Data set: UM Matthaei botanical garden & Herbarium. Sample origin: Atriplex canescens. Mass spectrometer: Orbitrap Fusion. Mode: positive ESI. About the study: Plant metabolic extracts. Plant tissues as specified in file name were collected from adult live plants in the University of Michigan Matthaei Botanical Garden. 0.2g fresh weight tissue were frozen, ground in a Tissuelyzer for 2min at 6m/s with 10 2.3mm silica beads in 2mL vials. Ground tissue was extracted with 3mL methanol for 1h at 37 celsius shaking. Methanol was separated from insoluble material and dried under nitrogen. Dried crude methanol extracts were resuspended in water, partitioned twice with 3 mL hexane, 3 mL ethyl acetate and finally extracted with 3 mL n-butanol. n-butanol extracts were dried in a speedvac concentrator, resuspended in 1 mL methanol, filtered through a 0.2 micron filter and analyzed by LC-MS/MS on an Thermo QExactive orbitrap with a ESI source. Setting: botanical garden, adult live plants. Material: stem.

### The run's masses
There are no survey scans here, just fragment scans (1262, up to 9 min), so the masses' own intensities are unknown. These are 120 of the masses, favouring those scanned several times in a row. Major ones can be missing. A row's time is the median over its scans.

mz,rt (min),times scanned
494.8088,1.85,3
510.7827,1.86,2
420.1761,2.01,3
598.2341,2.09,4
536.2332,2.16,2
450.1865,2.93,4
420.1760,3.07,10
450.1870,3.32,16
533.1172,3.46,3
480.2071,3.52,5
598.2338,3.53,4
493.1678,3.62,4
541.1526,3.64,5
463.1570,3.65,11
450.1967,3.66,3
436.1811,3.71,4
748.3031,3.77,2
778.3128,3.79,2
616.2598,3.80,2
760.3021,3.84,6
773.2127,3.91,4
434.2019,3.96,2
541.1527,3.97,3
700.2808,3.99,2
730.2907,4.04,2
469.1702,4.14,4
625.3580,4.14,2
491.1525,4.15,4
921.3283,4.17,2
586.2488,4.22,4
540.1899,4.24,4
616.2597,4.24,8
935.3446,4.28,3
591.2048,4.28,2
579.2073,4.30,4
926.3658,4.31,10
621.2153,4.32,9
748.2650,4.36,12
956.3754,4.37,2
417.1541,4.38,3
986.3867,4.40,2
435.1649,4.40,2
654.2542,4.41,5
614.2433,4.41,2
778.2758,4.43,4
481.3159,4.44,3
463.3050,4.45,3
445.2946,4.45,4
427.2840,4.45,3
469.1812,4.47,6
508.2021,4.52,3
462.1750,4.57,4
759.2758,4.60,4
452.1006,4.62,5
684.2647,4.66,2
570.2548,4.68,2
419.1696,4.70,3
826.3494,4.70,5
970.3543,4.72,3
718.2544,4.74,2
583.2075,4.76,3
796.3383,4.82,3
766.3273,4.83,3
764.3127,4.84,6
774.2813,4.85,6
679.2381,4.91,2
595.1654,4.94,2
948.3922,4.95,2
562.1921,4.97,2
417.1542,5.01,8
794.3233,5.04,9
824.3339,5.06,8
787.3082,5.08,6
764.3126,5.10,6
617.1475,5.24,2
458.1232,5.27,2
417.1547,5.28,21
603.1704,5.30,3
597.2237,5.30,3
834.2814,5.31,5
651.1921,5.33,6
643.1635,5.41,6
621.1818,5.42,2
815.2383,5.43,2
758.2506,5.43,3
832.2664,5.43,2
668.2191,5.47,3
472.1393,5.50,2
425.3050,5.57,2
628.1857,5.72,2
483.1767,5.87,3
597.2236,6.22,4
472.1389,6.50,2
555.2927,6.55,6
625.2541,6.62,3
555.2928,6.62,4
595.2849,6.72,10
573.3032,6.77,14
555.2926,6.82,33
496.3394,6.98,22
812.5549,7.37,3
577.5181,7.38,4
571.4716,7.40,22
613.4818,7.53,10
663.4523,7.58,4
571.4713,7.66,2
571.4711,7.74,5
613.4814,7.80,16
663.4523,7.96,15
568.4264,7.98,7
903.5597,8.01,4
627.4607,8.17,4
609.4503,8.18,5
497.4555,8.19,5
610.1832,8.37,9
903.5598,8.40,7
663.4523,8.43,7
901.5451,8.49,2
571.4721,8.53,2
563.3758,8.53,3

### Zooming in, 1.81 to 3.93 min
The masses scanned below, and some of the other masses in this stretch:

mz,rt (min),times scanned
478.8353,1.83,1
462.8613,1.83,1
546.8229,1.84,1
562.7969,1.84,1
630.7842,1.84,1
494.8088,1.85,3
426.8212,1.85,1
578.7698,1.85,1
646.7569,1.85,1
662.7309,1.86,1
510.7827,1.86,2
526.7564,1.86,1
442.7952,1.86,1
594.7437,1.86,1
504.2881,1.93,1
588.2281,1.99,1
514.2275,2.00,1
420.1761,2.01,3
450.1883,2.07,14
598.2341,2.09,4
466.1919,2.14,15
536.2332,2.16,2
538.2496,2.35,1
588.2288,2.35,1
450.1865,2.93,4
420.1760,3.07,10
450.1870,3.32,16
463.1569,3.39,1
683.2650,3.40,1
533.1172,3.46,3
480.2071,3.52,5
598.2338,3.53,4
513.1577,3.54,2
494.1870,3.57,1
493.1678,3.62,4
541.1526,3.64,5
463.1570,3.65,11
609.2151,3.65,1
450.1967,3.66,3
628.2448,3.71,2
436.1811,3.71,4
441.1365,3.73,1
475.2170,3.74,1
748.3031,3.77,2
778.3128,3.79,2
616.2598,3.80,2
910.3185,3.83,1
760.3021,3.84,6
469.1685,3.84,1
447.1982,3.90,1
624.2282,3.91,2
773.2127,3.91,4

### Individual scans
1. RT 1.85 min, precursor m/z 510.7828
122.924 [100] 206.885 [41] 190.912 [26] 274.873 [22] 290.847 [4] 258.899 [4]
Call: Reads as inorganic or metal-containing ion. Confidence 0.80.

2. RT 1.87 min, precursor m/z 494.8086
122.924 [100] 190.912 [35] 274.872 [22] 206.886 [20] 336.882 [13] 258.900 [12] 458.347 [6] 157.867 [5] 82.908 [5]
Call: Reads as inorganic or metal-containing ion. Confidence 0.80.

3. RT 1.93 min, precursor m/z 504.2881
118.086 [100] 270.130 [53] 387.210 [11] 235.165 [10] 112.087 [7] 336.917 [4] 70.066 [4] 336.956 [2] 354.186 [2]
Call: Small ions: 118.086 C5H12NO2+. Candidate ion formulas, none certain: C27H42N3O4S+ 0.10. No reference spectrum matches.

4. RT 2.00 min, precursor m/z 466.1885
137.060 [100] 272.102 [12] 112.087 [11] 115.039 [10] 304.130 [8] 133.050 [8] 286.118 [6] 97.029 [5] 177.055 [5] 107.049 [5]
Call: Small ions: 133.050 C5H9O4+, 115.039 C5H7O3+, 112.087 C5H10N3+, 107.049 C7H7O+, 97.029 C5H5O2+. No confident formula. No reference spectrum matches.

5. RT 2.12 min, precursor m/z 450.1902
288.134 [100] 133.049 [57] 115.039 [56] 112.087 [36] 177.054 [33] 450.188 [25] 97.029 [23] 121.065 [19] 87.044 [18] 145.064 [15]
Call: Small ions: 133.049 C5H9O4+, 121.065 C8H9O+, 115.039 C5H7O3+, 112.087 C5H10N3+, 97.029 C5H5O2+, 87.044 C4H7O2+. Candidate ion formulas, none certain: C18H32N3O8S+ 0.41. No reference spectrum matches.

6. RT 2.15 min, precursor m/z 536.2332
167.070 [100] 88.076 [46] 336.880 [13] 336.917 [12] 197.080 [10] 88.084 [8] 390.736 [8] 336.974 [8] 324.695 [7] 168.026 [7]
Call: Candidate ion formulas, none certain: C23H38NO13+ 0.50. Assuming C23H38NO13+: assigned ions: 197.080 C10H13O4+, 167.070 C9H11O3+. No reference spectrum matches.

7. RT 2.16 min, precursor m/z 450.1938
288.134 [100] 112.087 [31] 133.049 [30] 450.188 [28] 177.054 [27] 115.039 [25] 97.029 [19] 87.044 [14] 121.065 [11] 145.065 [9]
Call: Small ions: 133.049 C5H9O4+, 121.065 C8H9O+, 115.039 C5H7O3+, 112.087 C5H10N3+, 97.029 C5H5O2+, 87.044 C4H7O2+. No confident formula. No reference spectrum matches.

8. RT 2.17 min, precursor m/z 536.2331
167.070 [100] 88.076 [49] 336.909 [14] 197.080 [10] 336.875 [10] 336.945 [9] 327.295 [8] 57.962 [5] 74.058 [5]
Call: Candidate ion formulas, none certain: C23H38NO13+ 0.62. Assuming C23H38NO13+: fragment formulas: 197.080 C10H13O4+, 167.070 C9H11O3+. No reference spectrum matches.

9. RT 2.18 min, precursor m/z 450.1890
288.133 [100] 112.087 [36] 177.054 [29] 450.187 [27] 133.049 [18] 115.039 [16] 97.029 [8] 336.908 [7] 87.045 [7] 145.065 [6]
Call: Small ions: 115.039 C5H7O3+, 112.087 C5H10N3+, 87.045 C4H7O2+. No confident formula. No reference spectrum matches.

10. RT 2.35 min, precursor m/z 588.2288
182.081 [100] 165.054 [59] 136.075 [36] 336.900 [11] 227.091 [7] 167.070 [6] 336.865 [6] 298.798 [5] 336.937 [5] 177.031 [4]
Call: Candidate ion formulas, none certain: C26H38NO14+ 0.69. If right, neutral C26H34O14, [M+NH4]+. Assuming C26H38NO14+: assigned ions: 227.091 C11H15O5+, 182.081 C9H12NO3+, 167.070 C9H11O3+, 165.054 C9H9O3+. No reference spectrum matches.

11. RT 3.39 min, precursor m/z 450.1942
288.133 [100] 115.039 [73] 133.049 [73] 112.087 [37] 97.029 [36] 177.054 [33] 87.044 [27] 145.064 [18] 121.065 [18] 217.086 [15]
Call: Small ions: 133.049 C5H9O4+, 121.065 C8H9O+, 115.039 C5H7O3+, 112.087 C5H10N3+, 97.029 C5H5O2+, 87.044 C4H7O2+. No confident formula. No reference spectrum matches.

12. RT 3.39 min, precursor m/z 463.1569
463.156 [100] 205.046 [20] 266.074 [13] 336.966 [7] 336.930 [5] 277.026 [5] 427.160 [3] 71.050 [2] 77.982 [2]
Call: Best ion formula, uncertain: C21H28NaO10+. This scan alone may not settle the call.

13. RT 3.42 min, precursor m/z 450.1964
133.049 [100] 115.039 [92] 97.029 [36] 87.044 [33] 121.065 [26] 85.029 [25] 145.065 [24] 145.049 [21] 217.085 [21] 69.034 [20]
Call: Neutral formula C19H28O11 ([M+NH4]+); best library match osmanthuside H, SMILES OCC1(O)COC(OCC2OC(OCCc3ccc(O)cc3)C(O)C(O)C2O)C1O. Ambiguous: Darendoside A (OCC1OC(OCCc2ccc(O)cc2)C(OC2OCC(O)(CO)C2O)C(O)C1O) fits too. Compound class: Organic oxygen compounds > Organooxygen compounds.
Fragment ions:
- 217.085 C13H13O3+
- 145.065 C10H9O+
- 145.049 C6H9O4+
- 133.049 C5H9O4+
- 121.065 C8H9O+
- 115.039 C5H7O3+
- 97.029 C5H5O2+
- 87.044 C4H7O2+
- 85.029 C4H5O2+
- 69.034 C4H5O+

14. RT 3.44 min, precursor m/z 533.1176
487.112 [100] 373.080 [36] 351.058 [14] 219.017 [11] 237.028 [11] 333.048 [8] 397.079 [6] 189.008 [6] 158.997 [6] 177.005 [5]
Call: Losses from the precursor: CH2O2 to 487.112. Candidate ion formulas, none certain: C19H25N4O12S+ 0.38. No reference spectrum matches.

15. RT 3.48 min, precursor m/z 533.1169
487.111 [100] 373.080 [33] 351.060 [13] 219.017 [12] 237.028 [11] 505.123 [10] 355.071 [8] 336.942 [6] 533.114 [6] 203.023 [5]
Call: Losses from the precursor: CO to 505.123, CH2O2 to 487.111. No confident formula. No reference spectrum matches.

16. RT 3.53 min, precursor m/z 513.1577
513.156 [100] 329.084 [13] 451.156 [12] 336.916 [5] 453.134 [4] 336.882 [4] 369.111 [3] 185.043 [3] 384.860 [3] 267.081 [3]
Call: Ion C21H30NaO13+, likely [M+Na]+ of C21H30O13; structure open. This scan alone may not settle the call. Confidence 0.92.
Fragment ions:
- 513.156 precursor
- 451.156 C20H28NaO10+ (CH2O3 lost)
- 329.084 C12H18NaO9+
- 267.081 C20H11O+
- 185.043 C6H10NaO5+
Ranked candidates for C21H30O13 [M+Na]+:
- 0.11 COc1cc(OC2OC(COC(=O)CC(C)(O)CC(=O)O)C(O)C(O)C2O)cc(OC)c1OC (in silico)
- 0.89 none of these

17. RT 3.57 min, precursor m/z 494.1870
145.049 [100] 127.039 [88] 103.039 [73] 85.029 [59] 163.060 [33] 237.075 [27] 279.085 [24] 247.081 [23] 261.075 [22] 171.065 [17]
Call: Ion C20H32NO13+, likely [M+NH4]+ of C20H28O13; structure open. Confidence 0.99. Class: Saccharolipids.
Fragment ions:
- 261.075 C14H13O5+
- 247.081 C10H15O7+
- 237.075 C12H13O5+
- 171.065 C8H11O4+
- 163.060 C6H11O5+
- 145.049 C6H9O4+
- 127.039 C6H7O3+
- 103.039 C4H7O3+
- 85.029 C4H5O2+

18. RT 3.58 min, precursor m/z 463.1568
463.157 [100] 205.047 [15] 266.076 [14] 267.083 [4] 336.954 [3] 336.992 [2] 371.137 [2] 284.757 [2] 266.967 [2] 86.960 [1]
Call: [M+Na]+ of C21H28O10; best candidate, uncertain: COc1cc(C(O)C(CO)Oc2c(OC)cc(C(O)C(O)CO)cc2OC)ccc1O. Confidence 0.58.
Fragment ions:
- 463.157 precursor
- 267.083 C11H16NaO6+
- 266.076 C11H15NaO6+•
- 205.047 C9H10NaO4+
Ranked candidates for C21H28O10 [M+Na]+:
- 0.58 COc1cc(C(O)C(CO)Oc2c(OC)cc(C(O)C(O)CO)cc2OC)ccc1O
- 0.42 none of these

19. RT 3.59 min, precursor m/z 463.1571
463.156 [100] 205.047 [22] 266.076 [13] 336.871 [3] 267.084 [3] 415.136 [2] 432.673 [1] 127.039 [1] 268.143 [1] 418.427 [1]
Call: [M+Na]+ of C21H28O10; best candidate, uncertain: COc1cc(C(O)C(CO)Oc2c(OC)cc(C(O)C(O)CO)cc2OC)ccc1O. Confidence 0.59.
Fragment ions:
- 463.156 precursor
- 415.136 C20H24NaO8+ (CH4O2 lost)
- 267.084 C11H16NaO6+
- 266.076 C11H15NaO6+•
- 205.047 C9H10NaO4+
- 127.039 C6H7O3+
Ranked candidates for C21H28O10 [M+Na]+:
- 0.59 COc1cc(C(O)C(CO)Oc2c(OC)cc(C(O)C(O)CO)cc2OC)ccc1O
- 0.41 none of these

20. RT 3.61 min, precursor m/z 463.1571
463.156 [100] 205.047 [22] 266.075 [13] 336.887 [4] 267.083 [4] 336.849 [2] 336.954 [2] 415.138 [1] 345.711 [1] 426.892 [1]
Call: [M+Na]+ of C21H28O10; best candidate, uncertain: COc1cc(C(O)C(CO)Oc2c(OC)cc(C(O)C(O)CO)cc2OC)ccc1O. Confidence 0.59.
Fragment ions:
- 463.156 precursor
- 267.083 C11H16NaO6+
- 266.075 C11H15NaO6+•
- 205.047 C9H10NaO4+
Ranked candidates for C21H28O10 [M+Na]+:
- 0.59 COc1cc(C(O)C(CO)Oc2c(OC)cc(C(O)C(O)CO)cc2OC)ccc1O
- 0.41 none of these

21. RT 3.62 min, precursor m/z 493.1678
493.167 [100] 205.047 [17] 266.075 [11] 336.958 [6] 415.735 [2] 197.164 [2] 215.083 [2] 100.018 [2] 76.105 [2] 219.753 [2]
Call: Best ion formula, uncertain: C22H30NaO11+.

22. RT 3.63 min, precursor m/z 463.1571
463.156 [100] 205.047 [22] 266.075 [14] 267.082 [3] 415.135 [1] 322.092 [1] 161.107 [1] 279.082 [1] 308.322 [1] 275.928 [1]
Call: [M+Na]+ of C21H28O10; best candidate, uncertain: COc1cc(C(O)C(CO)Oc2c(OC)cc(C(O)C(O)CO)cc2OC)ccc1O. Confidence 0.60.
Fragment ions:
- 463.156 precursor
- 415.135 C20H24NaO8+ (CH4O2 lost)
- 266.075 C11H15NaO6+•
- 205.047 C9H10NaO4+
Ranked candidates for C21H28O10 [M+Na]+:
- 0.60 COc1cc(C(O)C(CO)Oc2c(OC)cc(C(O)C(O)CO)cc2OC)ccc1O
- 0.40 none of these

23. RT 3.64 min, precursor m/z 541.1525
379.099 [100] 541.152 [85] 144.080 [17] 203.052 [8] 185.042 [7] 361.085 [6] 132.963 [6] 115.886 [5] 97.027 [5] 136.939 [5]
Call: Ion C22H30NaO14+, likely [M+Na]+ of C22H30O14; structure open. This scan alone may not settle the call. Confidence 0.92.
Fragment ions:
- 541.152 precursor
- 379.099 C16H20NaO9+
- 203.052 C6H12NaO6+
- 185.042 C6H10NaO5+
- 97.027 C5H5O2+
Ranked candidates for C22H30O14 [M+Na]+:
- 0.05 6'-O-beta-D-Glucosylgentiopicroside, C=CC1C2=CCOC(=O)C2=COC1OC1OC(COC2OC(CO)C(O)C(O)C2O)C(O)C(O)C1O
- 0.04 COc1cc(C=CC(=O)O)ccc1OC1OC(CO)C(OC2OC(CO)C(O)C(O)C2O)C(O)C1O
- 0.03 COc1cc(C=CC(=O)O)ccc1OC1OC(COC2OC(CO)C(O)C(O)C2O)C(O)C(O)C1O (in silico)
- 0.88 none of these

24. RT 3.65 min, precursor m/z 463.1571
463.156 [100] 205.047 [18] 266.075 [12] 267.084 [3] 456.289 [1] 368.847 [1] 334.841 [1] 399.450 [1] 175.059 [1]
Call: [M+Na]+ of C21H28O10; best candidate, uncertain: COc1cc(C(O)C(CO)Oc2c(OC)cc(C(O)C(O)CO)cc2OC)ccc1O. Confidence 0.60.
Fragment ions:
- 463.156 precursor
- 267.084 C11H16NaO6+
- 205.047 C9H10NaO4+
- 175.059 C7H11O5+
Ranked candidates for C21H28O10 [M+Na]+:
- 0.60 COc1cc(C(O)C(CO)Oc2c(OC)cc(C(O)C(O)CO)cc2OC)ccc1O
- 0.40 none of these

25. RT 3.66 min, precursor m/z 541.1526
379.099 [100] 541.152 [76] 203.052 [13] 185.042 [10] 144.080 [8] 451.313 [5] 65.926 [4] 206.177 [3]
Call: Ion C22H30NaO14+, likely [M+Na]+ of C22H30O14; structure open. Confidence 0.96. Class: Cinnamic acids and derivatives.
Fragment ions:
- 541.152 precursor
- 379.099 C16H20NaO9+
- 203.052 C6H12NaO6+
- 185.042 C6H10NaO5+
Ranked candidates for C22H30O14 [M+Na]+:
- 0.17 Arillatose B, COc1cc(C=CC(=O)OCC2OC(OC3(CO)OC(CO)C(O)C3O)C(O)C(O)C2O)ccc1O
- 0.06 COc1cc(C=CC(=O)OCC2OC(CO)(OC3OC(CO)C(O)C(O)C3O)C(O)C2O)ccc1O
- 0.05 Sibiricose A5, COc1cc(C=CC(=O)OC2C(O)C(CO)OC2(CO)OC2OC(CO)C(O)C(O)C2O)ccc1O
- 0.72 none of these

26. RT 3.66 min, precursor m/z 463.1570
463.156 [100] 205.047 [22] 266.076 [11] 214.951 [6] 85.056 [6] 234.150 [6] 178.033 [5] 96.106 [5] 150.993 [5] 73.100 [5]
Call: Composition C21H28NaO10+; not identified further. This scan alone may not settle the call.

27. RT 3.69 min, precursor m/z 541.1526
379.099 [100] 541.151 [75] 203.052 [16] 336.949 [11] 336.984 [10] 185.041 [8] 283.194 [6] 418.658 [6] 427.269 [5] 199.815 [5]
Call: Ion C22H30NaO14+, likely [M+Na]+ of C22H30O14; structure open. This scan alone may not settle the call. Confidence 0.92.
Fragment ions:
- 541.151 precursor
- 379.099 C16H20NaO9+
- 203.052 C6H12NaO6+
- 185.041 C6H10NaO5+
Ranked candidates for C22H30O14 [M+Na]+:
- 0.05 6'-O-beta-D-Glucosylgentiopicroside, C=CC1C2=CCOC(=O)C2=COC1OC1OC(COC2OC(CO)C(O)C(O)C2O)C(O)C(O)C1O
- 0.04 COc1cc(C=CC(=O)O)ccc1OC1OC(CO)C(OC2OC(CO)C(O)C(O)C2O)C(O)C1O
- 0.03 COc1cc(C=CC(=O)O)ccc1OC1OC(COC2OC(CO)C(O)C(O)C2O)C(O)C(O)C1O (in silico)
- 0.88 none of these

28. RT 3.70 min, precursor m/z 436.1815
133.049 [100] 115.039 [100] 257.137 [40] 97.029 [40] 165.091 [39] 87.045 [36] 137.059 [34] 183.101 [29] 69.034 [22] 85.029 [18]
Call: [M+NH4]+ of C18H26O11; a weak lead is COc1ccc(OC2OC(COC3OCC(O)(CO)C3O)C(O)C(O)C2O)cc1 or something close to it. Confidence 0.52. Class: Organooxygen compounds.
Fragment ions:
- 257.137 C13H21O5+
- 183.101 C10H15O3+
- 165.091 C10H13O2+
- 137.059 C8H9O2+
- 133.049 C5H9O4+
- 115.039 C5H7O3+
- 97.029 C5H5O2+
- 87.045 C4H7O2+
- 85.029 C4H5O2+
- 69.034 C4H5O+
Ranked candidates for C18H26O11 [M+NH4]+:
- 0.30 COc1ccc(OC2OC(COC3OCC(O)(CO)C3O)C(O)C(O)C2O)cc1
- 0.07 Orcinol 1-O-apiofuranosyl-(1->6)-glucopyranoside, Cc1cc(O)cc(OC2OC(COC3OCC(O)(CO)C3O)C(O)C(O)C2O)c1
- 0.63 none of these

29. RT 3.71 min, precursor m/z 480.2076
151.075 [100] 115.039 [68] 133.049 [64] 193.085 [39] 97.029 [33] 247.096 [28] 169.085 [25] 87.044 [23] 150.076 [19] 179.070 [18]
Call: [M+NH4]+ of C20H30O12; a weak lead is COc1cc(CCOC2OC(COC3OCC(O)(CO)C3O)C(O)C(O)C2O)ccc1O or something close to it. Confidence 0.51.
Fragment ions:
- 247.096 C14H15O4+
- 193.085 C11H13O3+
- 179.070 C10H11O3+
- 169.085 C9H13O3+
- 151.075 C9H11O2+
- 150.076 C5H12NO4+
- 133.049 C5H9O4+
- 115.039 C5H7O3+
- 97.029 C5H5O2+
- 87.044 C4H7O2+
Ranked candidates for C20H30O12 [M+NH4]+:
- 0.14 COc1cc(CCOC2OC(COC3OCC(O)(CO)C3O)C(O)C(O)C2O)ccc1O
- 0.05 COc1cc(CCO)ccc1OC1OC(COC2OCC(O)(CO)C2O)C(O)C(O)C1O
- 0.81 none of these

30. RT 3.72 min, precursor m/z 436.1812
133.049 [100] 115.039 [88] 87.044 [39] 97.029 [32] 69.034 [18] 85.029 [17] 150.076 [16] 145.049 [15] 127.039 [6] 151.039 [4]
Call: [M+NH4]+ of C18H26O11; a weak lead is COc1ccc(OC2OC(COC3OCC(O)(CO)C3O)C(O)C(O)C2O)cc1 or something close to it. Confidence 0.52. Class: Organooxygen compounds.
Fragment ions:
- 151.039 C8H7O3+
- 150.076 C5H12NO4+
- 145.049 C6H9O4+
- 133.049 C5H9O4+
- 127.039 C6H7O3+
- 115.039 C5H7O3+
- 97.029 C5H5O2+
- 87.044 C4H7O2+
- 85.029 C4H5O2+
- 69.034 C4H5O+
Ranked candidates for C18H26O11 [M+NH4]+:
- 0.30 COc1ccc(OC2OC(COC3OCC(O)(CO)C3O)C(O)C(O)C2O)cc1
- 0.07 Orcinol 1-O-apiofuranosyl-(1->6)-glucopyranoside, Cc1cc(O)cc(OC2OC(COC3OCC(O)(CO)C3O)C(O)C(O)C2O)c1
- 0.63 none of these

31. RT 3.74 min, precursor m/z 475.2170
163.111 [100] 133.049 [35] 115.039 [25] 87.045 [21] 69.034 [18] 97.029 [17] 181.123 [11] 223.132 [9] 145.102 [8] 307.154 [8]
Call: Best ion formula, uncertain: C22H35O11+. Confidence 0.79.
Fragment ions:
- 307.154 C17H23O5+
- 223.132 C13H19O3+
- 181.123 C11H17O2+
- 163.111 C11H15O+
- 145.102 C11H13+
- 133.049 C5H9O4+
- 115.039 C5H7O3+
- 97.029 C5H5O2+
- 87.045 C4H7O2+
- 69.034 C4H5O+

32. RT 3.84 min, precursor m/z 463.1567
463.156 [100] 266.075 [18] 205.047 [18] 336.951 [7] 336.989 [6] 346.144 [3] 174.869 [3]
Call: Best ion formula, uncertain: C21H28NaO10+. This scan alone may not settle the call. Confidence 0.89.
Fragment ions:
- 463.156 precursor
- 266.075 C11H15NaO6+•
- 205.047 C9H10NaO4+

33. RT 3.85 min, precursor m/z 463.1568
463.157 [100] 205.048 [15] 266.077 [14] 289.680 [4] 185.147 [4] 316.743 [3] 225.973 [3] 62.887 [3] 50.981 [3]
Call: [M+Na]+ of C21H28O10; best candidate, uncertain: COc1cc(C(O)C(CO)Oc2c(OC)cc(C(O)C(O)CO)cc2OC)ccc1O. This scan alone may not settle the call. Confidence 0.55.
Fragment ions:
- 463.157 precursor
- 266.077 C11H15NaO6+•
- 205.048 C9H10NaO4+
Ranked candidates for C21H28O10 [M+Na]+:
- 0.55 COc1cc(C(O)C(CO)Oc2c(OC)cc(C(O)C(O)CO)cc2OC)ccc1O
- 0.45 none of these

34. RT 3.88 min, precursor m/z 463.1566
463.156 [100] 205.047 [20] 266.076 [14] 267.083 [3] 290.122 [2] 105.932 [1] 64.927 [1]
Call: [M+Na]+ of C21H28O10; best candidate, uncertain: COc1cc(C(O)C(CO)Oc2c(OC)cc(C(O)C(O)CO)cc2OC)ccc1O. Confidence 0.60.
Fragment ions:
- 463.156 precursor
- 267.083 C11H16NaO6+
- 266.076 C11H15NaO6+•
- 205.047 C9H10NaO4+
Ranked candidates for C21H28O10 [M+Na]+:
- 0.60 COc1cc(C(O)C(CO)Oc2c(OC)cc(C(O)C(O)CO)cc2OC)ccc1O
- 0.40 none of these

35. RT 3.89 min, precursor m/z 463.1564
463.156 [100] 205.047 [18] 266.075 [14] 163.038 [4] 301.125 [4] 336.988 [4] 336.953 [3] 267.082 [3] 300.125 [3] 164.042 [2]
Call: Best ion formula, uncertain: C21H28NaO10+. This scan alone may not settle the call. Confidence 0.89.
Fragment ions:
- 463.156 precursor
- 301.125 C12H22NaO7+
- 266.075 C11H15NaO6+•
- 205.047 C9H10NaO4+
- 163.038 C9H7O3+

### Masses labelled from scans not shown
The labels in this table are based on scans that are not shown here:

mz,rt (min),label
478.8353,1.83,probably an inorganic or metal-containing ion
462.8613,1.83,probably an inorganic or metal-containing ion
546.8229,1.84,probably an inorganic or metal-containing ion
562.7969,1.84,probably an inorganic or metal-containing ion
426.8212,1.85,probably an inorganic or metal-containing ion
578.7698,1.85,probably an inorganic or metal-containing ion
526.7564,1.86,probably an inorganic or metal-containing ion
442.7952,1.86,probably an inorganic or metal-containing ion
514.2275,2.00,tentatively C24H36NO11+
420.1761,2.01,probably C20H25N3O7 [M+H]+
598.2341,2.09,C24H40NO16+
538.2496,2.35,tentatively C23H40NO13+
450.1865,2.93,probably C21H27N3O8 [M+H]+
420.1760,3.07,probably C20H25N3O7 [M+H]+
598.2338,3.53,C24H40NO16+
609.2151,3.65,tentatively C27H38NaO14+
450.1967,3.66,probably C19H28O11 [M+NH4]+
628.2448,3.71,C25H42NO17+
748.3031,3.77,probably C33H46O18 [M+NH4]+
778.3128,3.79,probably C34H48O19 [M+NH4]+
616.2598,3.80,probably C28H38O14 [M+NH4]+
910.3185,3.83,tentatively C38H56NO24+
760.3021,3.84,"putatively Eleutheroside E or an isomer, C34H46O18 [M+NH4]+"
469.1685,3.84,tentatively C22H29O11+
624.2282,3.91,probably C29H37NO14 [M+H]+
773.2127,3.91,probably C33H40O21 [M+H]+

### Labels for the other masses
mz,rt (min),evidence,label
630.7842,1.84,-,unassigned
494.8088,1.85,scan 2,probably an inorganic or metal-containing ion
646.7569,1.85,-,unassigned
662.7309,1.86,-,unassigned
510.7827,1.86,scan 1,probably an inorganic or metal-containing ion
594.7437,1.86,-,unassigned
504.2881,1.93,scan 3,unassigned
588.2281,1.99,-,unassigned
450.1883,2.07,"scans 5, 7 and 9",unassigned
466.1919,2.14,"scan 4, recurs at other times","unassigned (perhaps background, or a peak's tail)"
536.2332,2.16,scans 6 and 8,unassigned
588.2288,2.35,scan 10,unassigned
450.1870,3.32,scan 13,"putatively osmanthuside H or an isomer, C19H28O11 [M+NH4]+"
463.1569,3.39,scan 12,tentatively C21H28NaO10+
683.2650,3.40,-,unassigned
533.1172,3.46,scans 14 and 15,unassigned
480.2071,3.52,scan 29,"tentatively COc1cc(CCOC2OC(COC3OCC(O)(CO)C3O)C(O)C(O)C2O)ccc1O or an isomer, C20H30O12 [M+NH4]+"
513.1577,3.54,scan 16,probably C21H30O13 [M+Na]+
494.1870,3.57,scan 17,probably C20H28O13 [M+NH4]+
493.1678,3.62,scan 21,tentatively C22H30NaO11+
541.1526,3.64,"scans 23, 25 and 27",probably C22H30O14 [M+Na]+
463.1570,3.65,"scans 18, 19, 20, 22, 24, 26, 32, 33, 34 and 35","tentatively COc1cc(C(O)C(CO)Oc2c(OC)cc(C(O)C(O)CO)cc2OC)ccc1O, C21H28O10 [M+Na]+"
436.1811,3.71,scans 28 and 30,"tentatively COc1ccc(OC2OC(COC3OCC(O)(CO)C3O)C(O)C(O)C2O)cc1 or an isomer, C18H26O11 [M+NH4]+"
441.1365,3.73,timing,probably [M+Na]+ of the molecule that gives 436.1811 (C18H26O11)
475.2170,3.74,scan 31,tentatively C22H35O11+
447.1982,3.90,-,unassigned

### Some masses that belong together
- At 3.71 min, 2 masses probably come from one molecule, tentatively COc1ccc(OC2OC(COC3OCC(O)(CO)C3O)C(O)C(O)C2O)cc1 or an isomer (C18H26O11): 436.1811 [M+NH4]+ and 441.1365 [M+Na]+.